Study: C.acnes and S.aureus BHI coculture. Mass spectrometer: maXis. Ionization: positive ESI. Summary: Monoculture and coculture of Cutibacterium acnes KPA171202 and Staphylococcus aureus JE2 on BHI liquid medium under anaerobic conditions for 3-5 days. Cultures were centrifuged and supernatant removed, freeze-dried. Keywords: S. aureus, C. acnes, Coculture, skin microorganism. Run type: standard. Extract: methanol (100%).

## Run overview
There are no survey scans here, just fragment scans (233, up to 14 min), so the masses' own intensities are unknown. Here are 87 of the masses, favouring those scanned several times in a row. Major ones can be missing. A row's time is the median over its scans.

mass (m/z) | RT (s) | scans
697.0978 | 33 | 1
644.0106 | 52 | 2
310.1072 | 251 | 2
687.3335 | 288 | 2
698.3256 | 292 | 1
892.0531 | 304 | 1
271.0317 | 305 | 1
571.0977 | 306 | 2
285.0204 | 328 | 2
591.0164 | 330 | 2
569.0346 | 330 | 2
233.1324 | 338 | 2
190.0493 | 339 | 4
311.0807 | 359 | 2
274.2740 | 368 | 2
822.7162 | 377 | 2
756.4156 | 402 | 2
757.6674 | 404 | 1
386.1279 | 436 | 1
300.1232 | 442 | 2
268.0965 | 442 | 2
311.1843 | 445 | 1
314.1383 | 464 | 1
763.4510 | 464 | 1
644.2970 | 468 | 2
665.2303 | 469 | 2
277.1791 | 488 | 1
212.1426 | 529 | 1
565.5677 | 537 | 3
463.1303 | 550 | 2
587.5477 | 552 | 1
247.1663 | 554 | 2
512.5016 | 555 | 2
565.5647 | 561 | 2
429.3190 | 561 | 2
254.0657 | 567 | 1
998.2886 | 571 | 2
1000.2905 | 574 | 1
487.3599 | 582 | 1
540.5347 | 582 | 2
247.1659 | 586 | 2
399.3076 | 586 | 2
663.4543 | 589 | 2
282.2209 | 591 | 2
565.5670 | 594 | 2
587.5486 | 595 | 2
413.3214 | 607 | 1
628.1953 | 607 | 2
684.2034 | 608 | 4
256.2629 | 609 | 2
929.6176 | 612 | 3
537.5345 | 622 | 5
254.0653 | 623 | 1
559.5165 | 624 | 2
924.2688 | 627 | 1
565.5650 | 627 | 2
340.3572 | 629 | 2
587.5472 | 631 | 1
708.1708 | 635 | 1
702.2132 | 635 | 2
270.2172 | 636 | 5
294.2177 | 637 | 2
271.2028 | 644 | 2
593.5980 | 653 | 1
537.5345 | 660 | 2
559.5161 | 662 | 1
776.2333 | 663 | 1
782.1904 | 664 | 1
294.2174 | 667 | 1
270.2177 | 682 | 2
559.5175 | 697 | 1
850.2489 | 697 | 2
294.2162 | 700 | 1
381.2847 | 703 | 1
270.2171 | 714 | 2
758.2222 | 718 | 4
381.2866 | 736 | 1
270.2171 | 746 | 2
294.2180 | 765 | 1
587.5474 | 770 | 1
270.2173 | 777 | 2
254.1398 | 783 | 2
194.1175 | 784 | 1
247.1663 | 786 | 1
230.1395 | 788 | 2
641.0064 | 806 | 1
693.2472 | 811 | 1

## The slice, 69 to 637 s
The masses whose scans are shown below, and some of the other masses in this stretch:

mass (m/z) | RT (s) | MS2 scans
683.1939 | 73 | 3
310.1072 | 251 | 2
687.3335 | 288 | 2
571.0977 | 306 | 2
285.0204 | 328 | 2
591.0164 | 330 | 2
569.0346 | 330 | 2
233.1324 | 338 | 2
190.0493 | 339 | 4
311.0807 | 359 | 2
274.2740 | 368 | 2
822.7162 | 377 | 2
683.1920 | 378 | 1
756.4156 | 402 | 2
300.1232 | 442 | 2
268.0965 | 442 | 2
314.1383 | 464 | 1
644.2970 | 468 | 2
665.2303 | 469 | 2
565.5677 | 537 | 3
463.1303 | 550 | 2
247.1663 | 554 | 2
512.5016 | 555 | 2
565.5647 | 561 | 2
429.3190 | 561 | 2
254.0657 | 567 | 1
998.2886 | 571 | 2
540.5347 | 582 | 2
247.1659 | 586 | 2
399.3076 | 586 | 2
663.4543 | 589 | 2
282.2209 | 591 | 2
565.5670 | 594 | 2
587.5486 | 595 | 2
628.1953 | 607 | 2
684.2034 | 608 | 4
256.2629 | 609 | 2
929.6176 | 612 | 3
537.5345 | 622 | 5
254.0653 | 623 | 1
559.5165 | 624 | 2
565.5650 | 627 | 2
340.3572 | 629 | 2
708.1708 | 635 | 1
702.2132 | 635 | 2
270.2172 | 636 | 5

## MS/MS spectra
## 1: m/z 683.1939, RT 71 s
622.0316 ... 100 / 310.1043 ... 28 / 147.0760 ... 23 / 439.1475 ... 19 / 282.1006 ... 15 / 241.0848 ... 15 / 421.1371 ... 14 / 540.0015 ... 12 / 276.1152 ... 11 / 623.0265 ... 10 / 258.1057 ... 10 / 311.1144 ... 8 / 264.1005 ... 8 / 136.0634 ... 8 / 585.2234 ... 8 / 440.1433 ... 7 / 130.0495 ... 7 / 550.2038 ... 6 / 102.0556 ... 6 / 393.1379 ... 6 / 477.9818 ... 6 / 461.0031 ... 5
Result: Fragments with one fitting formula: 147.0760 C5H11N2O3+, 130.0495 C5H8NO3+. Formula: undetermined. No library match.

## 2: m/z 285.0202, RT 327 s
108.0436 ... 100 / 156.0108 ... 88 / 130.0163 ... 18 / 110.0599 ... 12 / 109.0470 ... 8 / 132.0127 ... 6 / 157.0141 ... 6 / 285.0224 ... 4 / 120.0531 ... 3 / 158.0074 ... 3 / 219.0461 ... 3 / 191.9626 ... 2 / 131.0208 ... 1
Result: [M+H]+ of C10H9ClN4O2S, probably Sulfachloropyridazine, Nc1ccc(S(=O)(=O)Nc2ccc(Cl)nn2)cc1. Confidence 0.88.
Chance of each structure for C10H9ClN4O2S [M+H]+: Sulfachloropyridazine, Nc1ccc(S(=O)(=O)Nc2ccc(Cl)nn2)cc1 (0.88); Sulfaclozine, Nc1ccc(S(=O)(=O)Nc2cncc(Cl)n2)cc1 (0.04); other (0.08)
Fragment ions: 285.0224 C10H10ClN4O2S+ precursor; 156.0108 C6H6NO2S+; 130.0163 C4H5ClN3+; 110.0599 C6H8NO+; 108.0436 C6H6NO+

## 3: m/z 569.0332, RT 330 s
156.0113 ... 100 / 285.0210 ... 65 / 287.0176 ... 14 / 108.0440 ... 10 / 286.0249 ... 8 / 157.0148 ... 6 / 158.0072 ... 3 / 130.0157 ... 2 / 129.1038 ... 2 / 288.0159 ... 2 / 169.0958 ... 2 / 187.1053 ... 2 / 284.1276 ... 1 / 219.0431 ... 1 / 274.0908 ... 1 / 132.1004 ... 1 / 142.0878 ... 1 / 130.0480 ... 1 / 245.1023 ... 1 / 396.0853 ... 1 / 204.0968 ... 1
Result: Elutes with scan 2, and together they fit one molecule, C10H9ClN4O2S, as [M+H]+ there and [2M+H]+ here. So this ion is probably C20H19Cl2N8O4S2+.
Fragment ions: 156.0113 C6H6NO2S+; 108.0440 C6H6NO+

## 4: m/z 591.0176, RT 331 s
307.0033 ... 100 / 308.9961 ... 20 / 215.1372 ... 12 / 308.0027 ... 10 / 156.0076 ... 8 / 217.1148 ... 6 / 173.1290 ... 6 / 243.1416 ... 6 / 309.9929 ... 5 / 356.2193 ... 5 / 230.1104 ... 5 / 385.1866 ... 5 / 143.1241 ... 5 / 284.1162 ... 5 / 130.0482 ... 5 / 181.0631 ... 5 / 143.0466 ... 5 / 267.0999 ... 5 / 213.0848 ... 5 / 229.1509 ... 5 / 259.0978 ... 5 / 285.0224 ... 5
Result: Elutes with scan 2, and together they fit one molecule, C10H9ClN4O2S, as [M+H]+ there and [2M+Na]+ here. The ion is then C20H18Cl2N8NaO4S2+.
Fragment ions: 143.0466 C8H8NaO+

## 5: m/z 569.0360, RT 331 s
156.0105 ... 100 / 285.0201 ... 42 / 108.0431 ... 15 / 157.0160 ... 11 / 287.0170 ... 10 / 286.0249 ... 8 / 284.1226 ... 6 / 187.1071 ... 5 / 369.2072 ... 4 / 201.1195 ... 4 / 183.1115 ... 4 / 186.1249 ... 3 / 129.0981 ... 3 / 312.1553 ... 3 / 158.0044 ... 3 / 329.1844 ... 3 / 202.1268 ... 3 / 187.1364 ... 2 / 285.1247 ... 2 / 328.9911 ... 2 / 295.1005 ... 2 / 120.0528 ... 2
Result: Elutes with scan 2, and the two masses fit one molecule, C10H9ClN4O2S, as [M+H]+ there and [2M+H]+ here. That would make the ion C20H19Cl2N8O4S2+.
Fragment ions: 187.1071 C8H15N2O3+; 108.0431 C6H6NO+

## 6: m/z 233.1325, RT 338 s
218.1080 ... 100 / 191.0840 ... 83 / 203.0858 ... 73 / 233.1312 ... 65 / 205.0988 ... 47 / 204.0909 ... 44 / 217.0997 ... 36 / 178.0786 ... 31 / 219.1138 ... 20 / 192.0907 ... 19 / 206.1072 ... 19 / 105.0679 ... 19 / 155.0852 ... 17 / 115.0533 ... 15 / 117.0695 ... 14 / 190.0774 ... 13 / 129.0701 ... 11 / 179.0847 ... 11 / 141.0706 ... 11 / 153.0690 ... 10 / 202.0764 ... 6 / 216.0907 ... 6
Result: The ion is C18H17+. Confidence 1.00. Class: Dibenzocycloheptenes.
Fragment ions: 233.1312 C18H17+ precursor; 218.1080 C17H14+•; 217.0997 C17H13+ (CH4 lost); 206.1072 C16H14+•; 191.0840 C15H11+ (C3H6 lost); 190.0774 C15H10+•; 155.0852 C12H11+ (C6H6 lost); 153.0690 C12H9+ (C6H8 lost); 129.0701 C10H9+; 117.0695 C9H9+; 115.0533 C9H7+

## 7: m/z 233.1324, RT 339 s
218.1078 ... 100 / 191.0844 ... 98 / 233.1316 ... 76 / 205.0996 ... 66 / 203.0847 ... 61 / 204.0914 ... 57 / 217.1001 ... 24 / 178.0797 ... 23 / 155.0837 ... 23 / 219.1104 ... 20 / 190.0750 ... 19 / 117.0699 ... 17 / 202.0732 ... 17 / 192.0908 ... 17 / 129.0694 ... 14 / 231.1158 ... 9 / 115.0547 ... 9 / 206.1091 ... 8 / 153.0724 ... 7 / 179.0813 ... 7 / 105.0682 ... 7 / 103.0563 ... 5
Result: The ion is C18H17+. Confidence 1.00.
Fragment ions: 233.1316 C18H17+ precursor; 218.1078 C17H14+•; 217.1001 C17H13+ (CH4 lost); 205.0996 C16H13+ (C2H4 lost); 203.0847 C16H11+ (C2H6 lost); 191.0844 C15H11+ (C3H6 lost); 129.0694 C10H9+; 117.0699 C9H9+; 115.0547 C9H7+

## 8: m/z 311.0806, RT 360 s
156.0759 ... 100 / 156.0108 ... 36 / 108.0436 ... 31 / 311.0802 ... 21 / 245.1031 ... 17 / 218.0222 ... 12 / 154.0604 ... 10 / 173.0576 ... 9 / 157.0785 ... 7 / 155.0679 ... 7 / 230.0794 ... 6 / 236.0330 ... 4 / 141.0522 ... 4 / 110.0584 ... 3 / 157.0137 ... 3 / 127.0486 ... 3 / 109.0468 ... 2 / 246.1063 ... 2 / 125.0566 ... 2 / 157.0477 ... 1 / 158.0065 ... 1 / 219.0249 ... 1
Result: [M+H]+ of C12H14N4O4S, probably Sulfadimethoxine, COc1cc(NS(=O)(=O)c2ccc(N)cc2)nc(OC)n1. Confidence 0.79. Class: Benzene and substituted derivatives.
Chance of each structure for C12H14N4O4S [M+H]+: Sulfadimethoxine, COc1cc(NS(=O)(=O)c2ccc(N)cc2)nc(OC)n1 (0.79); sulphamoprine, COc1cc(OC)nc(NS(=O)(=O)c2ccc(N)cc2)n1 (0.09); Sulfadoxine, COc1ncnc(NS(=O)(=O)c2ccc(N)cc2)c1OC (0.05); other (0.07)
Fragment ions: 311.0802 C12H15N4O4S+ precursor; 245.1031 C12H13N4O2+ (H2O2S lost); 218.0222 C6H8N3O4S+ (C6H7N lost); 156.0759 C6H10N3O2+; 156.0108 C6H6NO2S+; 154.0604 C6H8N3O2+; 108.0436 C6H6NO+

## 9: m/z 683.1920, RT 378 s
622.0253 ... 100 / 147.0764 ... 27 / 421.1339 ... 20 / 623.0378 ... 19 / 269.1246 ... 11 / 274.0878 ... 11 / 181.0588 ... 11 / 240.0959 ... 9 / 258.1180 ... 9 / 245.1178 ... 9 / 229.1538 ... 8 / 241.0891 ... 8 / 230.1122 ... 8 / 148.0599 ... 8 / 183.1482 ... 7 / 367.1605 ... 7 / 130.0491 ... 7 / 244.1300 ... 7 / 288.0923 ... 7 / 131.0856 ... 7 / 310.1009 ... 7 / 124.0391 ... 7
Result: Fragments with one fitting formula: 148.0599 C5H10NO4+, 131.0856 C10H11+, 130.0491 C5H8NO3+, 124.0391 C6H6NO2+. Formula: undetermined. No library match.

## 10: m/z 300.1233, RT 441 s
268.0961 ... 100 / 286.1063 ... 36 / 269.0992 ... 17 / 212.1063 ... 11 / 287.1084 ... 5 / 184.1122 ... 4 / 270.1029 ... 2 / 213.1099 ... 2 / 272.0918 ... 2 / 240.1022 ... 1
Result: Ion C17H18NO4+, likely [M+H]+ of C17H17NO4; structure open. Confidence 1.00. Class: Coumarins and derivatives.
Chance of each structure for C17H17NO4 [M+H]+: COC(=O)c1cc2cc3c4c(c2oc1=O)CCCN4CCC3 (in silico) (0.20); other (0.80)
Fragment ions: 286.1063 C16H16NO4+ (CH2 lost); 268.0961 C16H14NO3+ (CH4O lost); 212.1063 C14H14NO+ (C3H4O3 lost)

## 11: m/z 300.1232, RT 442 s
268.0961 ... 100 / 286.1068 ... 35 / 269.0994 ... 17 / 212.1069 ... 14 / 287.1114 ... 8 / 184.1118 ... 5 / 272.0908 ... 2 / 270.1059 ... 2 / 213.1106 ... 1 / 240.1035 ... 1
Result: Ion C17H18NO4+, likely [M+H]+ of C17H17NO4; structure open. Confidence 0.99. Class: Coumarins and derivatives.
Chance of each structure for C17H17NO4 [M+H]+: COC(=O)c1cc2cc3c4c(c2oc1=O)CCCN4CCC3 (in silico) (0.20); other (0.80)
Fragment ions: 286.1068 C16H16NO4+ (CH2 lost); 268.0961 C16H14NO3+ (CH4O lost); 212.1069 C14H14NO+ (C3H4O3 lost); 184.1118 C13H14N+

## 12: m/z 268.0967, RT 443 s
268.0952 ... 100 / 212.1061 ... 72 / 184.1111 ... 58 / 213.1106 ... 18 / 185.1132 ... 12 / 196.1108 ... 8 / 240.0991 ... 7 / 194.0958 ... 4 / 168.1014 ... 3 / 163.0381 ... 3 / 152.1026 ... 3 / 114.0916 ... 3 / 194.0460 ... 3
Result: The ion is C16H14NO3+. Confidence 0.99. Class: Coumarins and derivatives.
Fragment ions: 268.0952 C16H14NO3+ precursor; 212.1061 C14H14NO+ (C2O2 lost); 196.1108 C14H14N+ (C2O3 lost); 194.0958 C14H12N+ (C2H2O3 lost); 184.1111 C13H14N+ (C3O3 lost); 163.0381 C9H7O3+

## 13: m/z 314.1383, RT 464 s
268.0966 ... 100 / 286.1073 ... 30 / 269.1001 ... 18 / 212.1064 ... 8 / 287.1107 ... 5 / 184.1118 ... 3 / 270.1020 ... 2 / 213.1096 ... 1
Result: The ion is C18H20NO4+. Confidence 1.00. Class: Coumarins and derivatives.
Fragment ions: 286.1073 C16H16NO4+ (C2H4 lost); 268.0966 C16H14NO3+ (C2H6O lost); 212.1064 C14H14NO+

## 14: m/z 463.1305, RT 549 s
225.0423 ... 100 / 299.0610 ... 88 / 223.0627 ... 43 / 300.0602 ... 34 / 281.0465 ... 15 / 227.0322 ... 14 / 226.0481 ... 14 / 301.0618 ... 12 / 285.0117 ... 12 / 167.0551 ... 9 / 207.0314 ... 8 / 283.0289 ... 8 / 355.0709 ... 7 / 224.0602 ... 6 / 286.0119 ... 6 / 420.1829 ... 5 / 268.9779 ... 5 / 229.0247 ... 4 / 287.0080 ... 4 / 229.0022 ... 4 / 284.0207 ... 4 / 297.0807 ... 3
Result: Reads as siloxane background ion. Confidence 0.92.

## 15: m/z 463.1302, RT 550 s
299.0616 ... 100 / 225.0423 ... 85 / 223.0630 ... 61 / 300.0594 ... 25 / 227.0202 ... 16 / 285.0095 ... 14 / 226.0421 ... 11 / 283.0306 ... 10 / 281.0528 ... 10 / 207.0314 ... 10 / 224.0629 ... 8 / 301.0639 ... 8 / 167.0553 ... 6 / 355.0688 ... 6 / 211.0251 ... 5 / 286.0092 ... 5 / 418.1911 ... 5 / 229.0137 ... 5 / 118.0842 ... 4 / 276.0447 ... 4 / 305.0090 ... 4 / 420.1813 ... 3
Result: Reads as siloxane background ion. Confidence 0.92.

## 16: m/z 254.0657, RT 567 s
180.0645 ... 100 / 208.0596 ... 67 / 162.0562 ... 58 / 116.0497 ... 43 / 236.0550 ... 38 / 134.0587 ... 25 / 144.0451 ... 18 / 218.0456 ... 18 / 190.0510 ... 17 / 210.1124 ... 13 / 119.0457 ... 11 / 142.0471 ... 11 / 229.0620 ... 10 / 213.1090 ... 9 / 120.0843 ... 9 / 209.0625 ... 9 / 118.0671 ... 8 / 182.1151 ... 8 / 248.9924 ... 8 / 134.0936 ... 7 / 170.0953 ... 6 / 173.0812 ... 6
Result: Losses from the precursor: H2O to 236.0550, CH2O2 to 208.0596, C2H2O3 to 180.0645. Fragments with one fitting formula: 116.0497 C8H6N+. Formula: undetermined. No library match.

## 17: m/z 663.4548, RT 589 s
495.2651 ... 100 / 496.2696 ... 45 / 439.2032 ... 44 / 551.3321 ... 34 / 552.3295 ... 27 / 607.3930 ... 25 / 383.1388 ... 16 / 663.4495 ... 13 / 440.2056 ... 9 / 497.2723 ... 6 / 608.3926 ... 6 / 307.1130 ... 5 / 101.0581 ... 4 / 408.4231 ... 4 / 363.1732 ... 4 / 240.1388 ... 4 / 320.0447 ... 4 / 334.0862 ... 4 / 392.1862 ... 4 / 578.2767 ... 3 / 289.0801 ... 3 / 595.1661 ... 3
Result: Tris(2,4-di-tert-butylphenyl)phosphate, C42H63O4P, [M+H]+, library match (level 2). SMILES c1(C(C)(C)C)ccc(OP(=O)(Oc2ccc(C(C)(C)C)cc2C(C)(C)C)Oc2ccc(C(C)(C)C)cc2C(C)(C)C)c(C(C)(C)C)c1. Class: Organic acids and derivatives > Organic phosphoric acids and derivatives.
Fragment ions: 663.4495 C42H64O4P+ precursor; 495.2651 C30H40O4P+; 439.2032 C26H32O4P+; 383.1388 C22H24O4P+

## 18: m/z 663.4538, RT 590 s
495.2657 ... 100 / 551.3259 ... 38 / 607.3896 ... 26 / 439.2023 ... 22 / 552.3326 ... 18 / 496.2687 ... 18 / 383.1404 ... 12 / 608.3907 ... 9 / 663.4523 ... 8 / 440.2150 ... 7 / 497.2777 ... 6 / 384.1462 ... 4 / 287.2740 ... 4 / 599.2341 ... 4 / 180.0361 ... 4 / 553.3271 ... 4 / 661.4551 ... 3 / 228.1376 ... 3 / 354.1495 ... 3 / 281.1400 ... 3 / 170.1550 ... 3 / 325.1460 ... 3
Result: [M+H]+, C42H63O4P, CC(C)(C)c1ccc(OP(=O)(Oc2ccc(C(C)(C)C)cc2C(C)(C)C)Oc2ccc(C(C)(C)C)cc2C(C)(C)C)c(C(C)(C)C)c1, Tris(2,4-di-tert-butylphenyl)phosphate [level 2]. Belongs to Organic acids and derivatives > Organic phosphoric acids and derivatives.
Fragment ions: 663.4523 C42H64O4P+ precursor; 607.3896 C38H56O4P+ (C4H8 lost); 552.3326 C34H49O4P+•; 551.3259 C34H48O4P+; 497.2777 C30H42O4P+; 495.2657 C30H40O4P+; 439.2023 C26H32O4P+; 383.1404 C22H24O4P+

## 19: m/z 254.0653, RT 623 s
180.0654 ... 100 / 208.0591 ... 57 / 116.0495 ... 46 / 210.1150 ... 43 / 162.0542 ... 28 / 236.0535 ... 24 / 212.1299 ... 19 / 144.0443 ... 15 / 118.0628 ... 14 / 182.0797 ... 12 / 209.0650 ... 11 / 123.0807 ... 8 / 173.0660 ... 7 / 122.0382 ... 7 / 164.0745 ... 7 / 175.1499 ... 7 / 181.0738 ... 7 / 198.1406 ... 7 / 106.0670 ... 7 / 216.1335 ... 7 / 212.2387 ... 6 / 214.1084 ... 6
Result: The ion is C11H12NO6+. Confidence 0.98.
Fragment ions: 236.0535 C11H10NO5+ (H2O lost); 208.0591 C10H10NO4+ (CH2O2 lost); 182.0797 C9H12NO3+ (C2O3 lost); 180.0654 C9H10NO3+ (C2H2O3 lost); 162.0542 C9H8NO2+ (C2H4O4 lost); 144.0443 C9H6NO+; 123.0807 C8H11O+; 116.0495 C8H6N+

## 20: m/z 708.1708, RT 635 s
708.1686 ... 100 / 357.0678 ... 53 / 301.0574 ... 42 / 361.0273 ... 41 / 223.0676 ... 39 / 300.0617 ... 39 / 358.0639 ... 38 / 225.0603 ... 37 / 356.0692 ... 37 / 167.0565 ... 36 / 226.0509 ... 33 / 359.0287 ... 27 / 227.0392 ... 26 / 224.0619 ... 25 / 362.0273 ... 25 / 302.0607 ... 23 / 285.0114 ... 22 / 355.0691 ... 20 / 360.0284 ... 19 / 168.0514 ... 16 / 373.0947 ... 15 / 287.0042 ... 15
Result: Formula: undetermined. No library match.

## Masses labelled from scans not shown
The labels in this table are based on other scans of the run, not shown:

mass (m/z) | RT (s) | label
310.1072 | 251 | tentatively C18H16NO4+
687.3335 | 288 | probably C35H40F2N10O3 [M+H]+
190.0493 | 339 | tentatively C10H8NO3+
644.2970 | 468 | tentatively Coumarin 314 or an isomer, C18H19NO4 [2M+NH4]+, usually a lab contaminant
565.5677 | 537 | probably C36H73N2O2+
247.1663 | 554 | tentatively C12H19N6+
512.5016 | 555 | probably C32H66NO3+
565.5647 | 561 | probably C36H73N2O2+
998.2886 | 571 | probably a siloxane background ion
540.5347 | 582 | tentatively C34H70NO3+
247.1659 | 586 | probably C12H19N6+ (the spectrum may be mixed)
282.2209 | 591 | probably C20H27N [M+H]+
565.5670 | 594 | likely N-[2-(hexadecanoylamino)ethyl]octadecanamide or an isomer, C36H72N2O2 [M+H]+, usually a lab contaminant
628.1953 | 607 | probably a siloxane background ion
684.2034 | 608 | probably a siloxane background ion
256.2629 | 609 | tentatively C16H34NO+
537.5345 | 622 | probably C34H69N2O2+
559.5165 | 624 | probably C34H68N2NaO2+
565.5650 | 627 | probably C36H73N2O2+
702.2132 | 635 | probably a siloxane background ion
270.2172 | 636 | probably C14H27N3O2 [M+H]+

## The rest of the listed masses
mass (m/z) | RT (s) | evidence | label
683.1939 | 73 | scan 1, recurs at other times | unlabelled (perhaps background, or a peak's tail)
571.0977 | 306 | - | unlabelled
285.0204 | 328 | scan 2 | likely Sulfachloropyridazine, C10H9ClN4O2S [M+H]+, often an added standard
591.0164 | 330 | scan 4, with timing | probably [2M+Na]+ of the molecule that gives 285.0204 (likely Sulfachloropyridazine), often an added standard
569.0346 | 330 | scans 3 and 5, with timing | probably [2M+H]+ of the molecule that gives 285.0204 (likely Sulfachloropyridazine), often an added standard
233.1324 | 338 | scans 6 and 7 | C18H17+
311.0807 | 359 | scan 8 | likely Sulfadimethoxine, C12H14N4O4S [M+H]+, often an added standard
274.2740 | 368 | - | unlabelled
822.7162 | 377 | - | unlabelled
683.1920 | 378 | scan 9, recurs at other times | unlabelled (perhaps background, or a peak's tail)
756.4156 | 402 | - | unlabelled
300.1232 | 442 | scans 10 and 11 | probably C17H17NO4 [M+H]+
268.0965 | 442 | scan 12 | C16H14NO3+
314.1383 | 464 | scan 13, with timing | probably [M+H]+ of the molecule that gives 644.2970 (tentatively Coumarin 314 or an isomer), usually a lab contaminant
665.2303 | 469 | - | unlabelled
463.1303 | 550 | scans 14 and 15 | probably a siloxane background ion
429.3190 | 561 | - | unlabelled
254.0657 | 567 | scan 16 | unlabelled
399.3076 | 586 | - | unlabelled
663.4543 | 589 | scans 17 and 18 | putatively Tris(2,4-di-tert-butylphenyl)phosphate, C42H63O4P [M+H]+, usually a lab contaminant
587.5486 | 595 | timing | probably [M+Na]+ of the molecule that gives 565.5670 (likely N-[2-(hexadecanoylamino)ethyl]octadecanamide or an isomer), usually a lab contaminant
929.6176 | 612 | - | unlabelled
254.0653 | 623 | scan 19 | C11H12NO6+
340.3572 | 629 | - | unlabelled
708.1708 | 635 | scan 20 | unlabelled

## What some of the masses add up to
- At 328 s, 3 masses probably come from one molecule, likely Sulfachloropyridazine (C10H9ClN4O2S), often an added standard: 285.0204 [M+H]+, 569.0346 [2M+H]+ and 591.0164 [2M+Na]+.
- At 468 s, 2 masses probably come from one molecule, tentatively Coumarin 314 or an isomer (C18H19NO4), usually a lab contaminant: 644.2970 [2M+NH4]+ and 314.1383 [M+H]+.
- At 594 s, 2 masses probably come from one molecule, likely N-[2-(hexadecanoylamino)ethyl]octadecanamide or an isomer (C36H72N2O2), usually a lab contaminant: 565.5670 [M+H]+ and 587.5486 [M+Na]+.